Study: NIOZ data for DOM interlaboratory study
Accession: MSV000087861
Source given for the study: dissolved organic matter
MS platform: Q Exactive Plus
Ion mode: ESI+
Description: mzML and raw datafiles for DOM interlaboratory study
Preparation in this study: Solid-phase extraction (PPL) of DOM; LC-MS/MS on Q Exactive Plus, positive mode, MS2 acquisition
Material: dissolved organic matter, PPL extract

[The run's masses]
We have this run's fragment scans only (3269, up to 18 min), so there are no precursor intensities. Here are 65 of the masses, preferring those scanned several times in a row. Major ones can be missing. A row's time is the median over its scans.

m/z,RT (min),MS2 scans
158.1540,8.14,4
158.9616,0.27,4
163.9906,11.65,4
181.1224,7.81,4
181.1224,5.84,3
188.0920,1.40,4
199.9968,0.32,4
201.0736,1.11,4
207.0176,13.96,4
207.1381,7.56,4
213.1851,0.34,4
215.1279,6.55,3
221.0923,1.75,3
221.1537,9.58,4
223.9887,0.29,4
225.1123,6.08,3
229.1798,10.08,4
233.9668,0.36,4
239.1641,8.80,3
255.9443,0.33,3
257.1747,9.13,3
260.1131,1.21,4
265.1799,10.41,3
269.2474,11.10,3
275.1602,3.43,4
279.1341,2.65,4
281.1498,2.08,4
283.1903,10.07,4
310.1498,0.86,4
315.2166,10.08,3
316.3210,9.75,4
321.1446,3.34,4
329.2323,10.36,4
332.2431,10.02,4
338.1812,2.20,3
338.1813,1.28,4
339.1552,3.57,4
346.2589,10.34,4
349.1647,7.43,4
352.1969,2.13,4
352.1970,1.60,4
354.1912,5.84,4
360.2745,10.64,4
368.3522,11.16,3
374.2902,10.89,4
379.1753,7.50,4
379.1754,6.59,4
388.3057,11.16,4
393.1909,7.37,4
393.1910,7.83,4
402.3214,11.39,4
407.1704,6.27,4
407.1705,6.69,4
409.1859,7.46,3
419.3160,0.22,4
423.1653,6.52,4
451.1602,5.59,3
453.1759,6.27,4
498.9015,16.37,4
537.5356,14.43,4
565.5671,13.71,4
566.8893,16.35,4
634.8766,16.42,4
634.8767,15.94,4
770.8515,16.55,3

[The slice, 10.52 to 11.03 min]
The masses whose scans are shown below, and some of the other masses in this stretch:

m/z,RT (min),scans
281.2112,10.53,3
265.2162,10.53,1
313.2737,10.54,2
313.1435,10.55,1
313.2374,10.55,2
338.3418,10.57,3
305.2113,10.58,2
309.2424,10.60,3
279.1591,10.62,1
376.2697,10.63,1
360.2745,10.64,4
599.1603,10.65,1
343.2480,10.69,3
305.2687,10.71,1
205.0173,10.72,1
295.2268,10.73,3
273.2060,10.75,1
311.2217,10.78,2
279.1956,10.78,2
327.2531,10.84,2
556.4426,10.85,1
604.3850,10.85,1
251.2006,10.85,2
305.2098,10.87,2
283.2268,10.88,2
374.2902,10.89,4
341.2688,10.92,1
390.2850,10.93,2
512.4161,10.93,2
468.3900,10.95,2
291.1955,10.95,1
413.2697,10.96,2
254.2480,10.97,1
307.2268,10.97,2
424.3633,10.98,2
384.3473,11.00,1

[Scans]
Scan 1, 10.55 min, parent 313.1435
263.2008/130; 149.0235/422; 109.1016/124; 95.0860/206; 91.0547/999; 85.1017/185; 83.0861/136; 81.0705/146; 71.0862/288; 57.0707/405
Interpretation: Likely Benzyl butyl phthalate, CCCCOC(=O)c1ccccc1C(=O)OCc1ccccc1 or a close isomer (C19H20O4, [M+H]+). Estimated probability 0.82. Likely class: Benzene and substituted derivatives.
Peaks:
57.0707 C4H9+
71.0862 C5H11+
81.0705 C6H9+
83.0861 C6H11+
85.1017 C6H13+
91.0547 C7H7+
95.0860 C7H11+
109.1016 C8H13+
149.0235 C8H5O3+
Chance of each structure for C19H20O4 [M+H]+:
35% Benzyl butyl phthalate, CCCCOC(=O)c1ccccc1C(=O)OCc1ccccc1
65% something else

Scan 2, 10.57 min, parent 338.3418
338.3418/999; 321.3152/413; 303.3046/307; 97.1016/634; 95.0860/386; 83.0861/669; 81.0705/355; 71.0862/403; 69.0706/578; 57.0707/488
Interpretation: Ion C22H44NO+, likely [M+H]+ of C22H43NO; structure open. Estimated probability 0.95.
Peaks:
57.0707 C4H9+
69.0706 C5H9+
71.0862 C5H11+
81.0705 C6H9+
83.0861 C6H11+
95.0860 C7H11+
97.1016 C7H13+
321.3152 C22H41O+ (loss of NH3)
338.3418 C22H44NO+ precursor

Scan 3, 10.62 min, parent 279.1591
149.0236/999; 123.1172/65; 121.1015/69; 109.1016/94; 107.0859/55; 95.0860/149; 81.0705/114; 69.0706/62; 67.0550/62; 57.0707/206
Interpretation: Ion C16H23O4+, likely [M+H]+ of C16H22O4; structure open. Estimated probability 0.97.
Peaks:
57.0707 C4H9+
67.0550 C5H7+
69.0706 C5H9+
81.0705 C6H9+
95.0860 C7H11+
107.0859 C8H11+
109.1016 C8H13+
121.1015 C9H13+
123.1172 C9H15+
149.0236 C8H5O3+

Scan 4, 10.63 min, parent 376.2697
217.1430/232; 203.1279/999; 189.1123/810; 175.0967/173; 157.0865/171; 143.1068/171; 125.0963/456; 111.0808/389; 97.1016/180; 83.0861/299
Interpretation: Ion C19H38NO6+, likely [M+NH4]+ of C19H34O6; structure open. Estimated probability 0.88.
Peaks:
83.0861 C6H11+
97.1016 C7H13+
111.0808 C7H11O+
125.0963 C8H13O+
143.1068 C8H15O2+
157.0865 C8H13O3+
175.0967 C8H15O4+
189.1123 C9H17O4+
203.1279 C10H19O4+

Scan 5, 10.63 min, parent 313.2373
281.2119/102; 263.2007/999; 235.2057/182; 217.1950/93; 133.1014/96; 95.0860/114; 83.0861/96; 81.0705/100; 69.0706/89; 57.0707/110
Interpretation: A weak lead: FA 17:2;O2 methyl ester, C18H32O4, [M+H]+. Estimated probability 0.53.
Peaks:
57.0707 C4H9+
69.0706 C5H9+
81.0705 C6H9+
83.0861 C6H11+
95.0860 C7H11+
133.1014 C10H13+
217.1950 C16H25+
235.2057 C16H27O+ (loss of C2H6O3)
263.2007 C17H27O2+
281.2119 C17H29O3+ (loss of CH4O)

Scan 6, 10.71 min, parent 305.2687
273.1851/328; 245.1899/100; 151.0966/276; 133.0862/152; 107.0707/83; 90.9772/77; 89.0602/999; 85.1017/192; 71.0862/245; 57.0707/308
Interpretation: Tentatively 2-[2-(2-undecoxyethoxy)ethoxy]ethanol, CCCCCCCCCCCOCCOCCOCCO or a related isomer (C17H36O4, [M+H]+). Estimated probability 0.51.
Peaks:
57.0707 C4H9+
71.0862 C5H11+
85.1017 C6H13+
107.0707 C4H11O3+
151.0966 C6H15O4+
Chance of each structure for C17H36O4 [M+H]+:
42% 2-[2-(2-undecoxyethoxy)ethoxy]ethanol, CCCCCCCCCCCOCCOCCOCCO
58% something else

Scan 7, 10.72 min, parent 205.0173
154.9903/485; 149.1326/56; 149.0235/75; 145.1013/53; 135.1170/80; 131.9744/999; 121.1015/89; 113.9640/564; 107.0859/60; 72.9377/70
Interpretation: Reads as inorganic or metal-containing ion. Estimated probability 0.80.

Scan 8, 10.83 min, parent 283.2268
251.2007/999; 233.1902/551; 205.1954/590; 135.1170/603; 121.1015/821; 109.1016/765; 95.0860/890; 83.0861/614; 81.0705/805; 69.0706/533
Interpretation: A weak lead: FA 16:2;O methyl ester, C17H30O3, [M+H]+. Estimated probability 0.80.
Peaks:
69.0706 C5H9+
81.0705 C6H9+
83.0861 C6H11+
95.0860 C7H11+
109.1016 C8H13+
121.1015 C9H13+
135.1170 C10H15+
205.1954 C15H25+ (loss of C2H6O3)
233.1902 C16H25O+
251.2007 C16H27O2+ (loss of CH4O)

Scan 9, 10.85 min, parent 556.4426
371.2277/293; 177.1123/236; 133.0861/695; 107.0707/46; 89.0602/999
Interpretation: Likely Octaethylene glycol monododecyl ether, CCCCCCCCCCCCOCCOCCOCCOCCOCCOCCOCCOCCO or a close isomer (C28H58O9, [M+NH4]+). Estimated probability 0.74.
Peaks:
89.0602 C4H9O2+
107.0707 C4H11O3+
133.0861 C6H13O3+
177.1123 C8H17O4+
371.2277 C16H35O9+

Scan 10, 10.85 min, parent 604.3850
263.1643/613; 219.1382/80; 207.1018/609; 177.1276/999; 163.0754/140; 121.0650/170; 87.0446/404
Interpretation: [M+NH4]+ of C34H50O8, probably Cc1cc(CCC(=O)OCCOCCOCCOC(=O)CCc2cc(C)c(O)c(C(C)(C)C)c2)cc(C(C)(C)C)c1O. Estimated probability 0.85.
Peaks:
87.0446 C4H7O2+
121.0650 C8H9O+
163.0754 C10H11O2+
177.1276 C12H17O+
207.1018 C12H15O3+
219.1382 C14H19O2+
263.1643 C16H23O3+
Chance of each structure for C34H50O8 [M+NH4]+:
85% Cc1cc(CCC(=O)OCCOCCOCCOC(=O)CCc2cc(C)c(O)c(C(C)(C)C)c2)cc(C(C)(C)C)c1O
15% something else

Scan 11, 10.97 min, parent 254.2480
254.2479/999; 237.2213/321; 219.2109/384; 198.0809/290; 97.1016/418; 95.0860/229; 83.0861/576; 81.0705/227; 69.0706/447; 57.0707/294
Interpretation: Ion C16H32NO+, likely [M+H]+ of C16H31NO; structure open. Estimated probability 0.75.
Peaks:
57.0707 C4H9+
69.0706 C5H9+
81.0705 C6H9+
83.0861 C6H11+
95.0860 C7H11+
97.1016 C7H13+
219.2109 C16H27+ (loss of H2O + NH3)
237.2213 C16H29O+ (loss of NH3)
254.2479 C16H32NO+ precursor

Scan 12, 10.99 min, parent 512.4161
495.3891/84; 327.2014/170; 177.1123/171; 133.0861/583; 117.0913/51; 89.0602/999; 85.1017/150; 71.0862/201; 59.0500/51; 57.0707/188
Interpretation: Tentatively Dodecylheptaglycol, CCCCCCCCCCCCOCCOCCOCCOCCOCCOCCOCCO or a related isomer (C26H54O8, [M+NH4]+). Estimated probability 0.53.
Peaks:
57.0707 C4H9+
59.0500 C3H7O+
71.0862 C5H11+
85.1017 C6H13+
89.0602 C4H9O2+
117.0913 C6H13O2+
133.0861 C6H13O3+
177.1123 C8H17O4+
327.2014 C14H31O8+

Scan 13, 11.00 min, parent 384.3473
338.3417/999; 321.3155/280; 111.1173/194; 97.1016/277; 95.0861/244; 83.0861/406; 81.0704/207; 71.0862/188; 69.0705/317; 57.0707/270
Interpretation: Ion C23H46NO3+, likely [M+H]+ of C23H45NO3; structure open. Estimated probability 0.98.
Peaks:
57.0707 C4H9+
69.0705 C5H9+
71.0862 C5H11+
81.0704 C6H9+
83.0861 C6H11+
95.0861 C7H11+
97.1016 C7H13+
111.1173 C8H15+
321.3155 C22H41O+ (loss of CH5NO2)

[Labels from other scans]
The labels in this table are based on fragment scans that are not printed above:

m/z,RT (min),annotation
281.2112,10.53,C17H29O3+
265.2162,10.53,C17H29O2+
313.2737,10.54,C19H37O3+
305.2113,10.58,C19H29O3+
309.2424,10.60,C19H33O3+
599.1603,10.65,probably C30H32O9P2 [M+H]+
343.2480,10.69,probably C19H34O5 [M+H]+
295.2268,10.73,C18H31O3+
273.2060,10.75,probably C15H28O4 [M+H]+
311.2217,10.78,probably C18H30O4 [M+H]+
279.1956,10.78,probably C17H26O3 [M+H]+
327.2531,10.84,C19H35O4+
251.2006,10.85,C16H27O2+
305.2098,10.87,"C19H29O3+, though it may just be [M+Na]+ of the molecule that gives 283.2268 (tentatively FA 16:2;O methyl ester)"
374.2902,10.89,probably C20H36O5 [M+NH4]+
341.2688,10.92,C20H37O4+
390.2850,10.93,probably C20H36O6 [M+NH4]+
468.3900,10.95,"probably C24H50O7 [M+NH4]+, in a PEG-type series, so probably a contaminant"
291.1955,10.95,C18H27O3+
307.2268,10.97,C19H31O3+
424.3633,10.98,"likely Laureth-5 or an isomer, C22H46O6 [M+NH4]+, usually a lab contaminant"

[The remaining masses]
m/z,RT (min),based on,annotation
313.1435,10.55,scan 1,"likely Benzyl butyl phthalate or an isomer, C19H20O4 [M+H]+, usually a lab contaminant"
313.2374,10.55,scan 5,"tentatively FA 17:2;O2 methyl ester, C18H32O4 [M+H]+"
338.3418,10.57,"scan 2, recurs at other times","probably C22H43NO [M+H]+ (perhaps background, or a peak's tail)"
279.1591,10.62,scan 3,probably C16H22O4 [M+H]+
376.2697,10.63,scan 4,probably C19H34O6 [M+NH4]+
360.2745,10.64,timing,probably [M+NH4]+ of the molecule that gives 343.2480 (C19H34O5)
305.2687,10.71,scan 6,"tentatively 2-[2-(2-undecoxyethoxy)ethoxy]ethanol or an isomer, C17H36O4 [M+H]+, usually a lab contaminant"
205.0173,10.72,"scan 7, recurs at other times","probably an inorganic or metal-containing ion (perhaps background, or a peak's tail)"
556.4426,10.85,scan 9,"likely Octaethylene glycol monododecyl ether or an isomer, C28H58O9 [M+NH4]+, usually a lab contaminant"
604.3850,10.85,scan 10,"likely Cc1cc(CCC(=O)OCCOCCOCCOC(=O)CCc2cc(C)c(O)c(C(C)(C)C)c2)cc(C(C)(C)C)c1O, C34H50O8 [M+NH4]+, usually a lab contaminant"
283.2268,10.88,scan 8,"tentatively FA 16:2;O methyl ester, C17H30O3 [M+H]+"
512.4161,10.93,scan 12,"tentatively Dodecylheptaglycol or an isomer, C26H54O8 [M+NH4]+, usually a lab contaminant"
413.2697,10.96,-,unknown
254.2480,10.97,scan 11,probably C16H31NO [M+H]+
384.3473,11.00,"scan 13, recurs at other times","probably C23H45NO3 [M+H]+ (perhaps background, or a peak's tail)"

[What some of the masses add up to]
- At 10.69 min, 2 masses probably come from one molecule, C19H34O5: 343.2480 [M+H]+ and 360.2745 [M+NH4]+.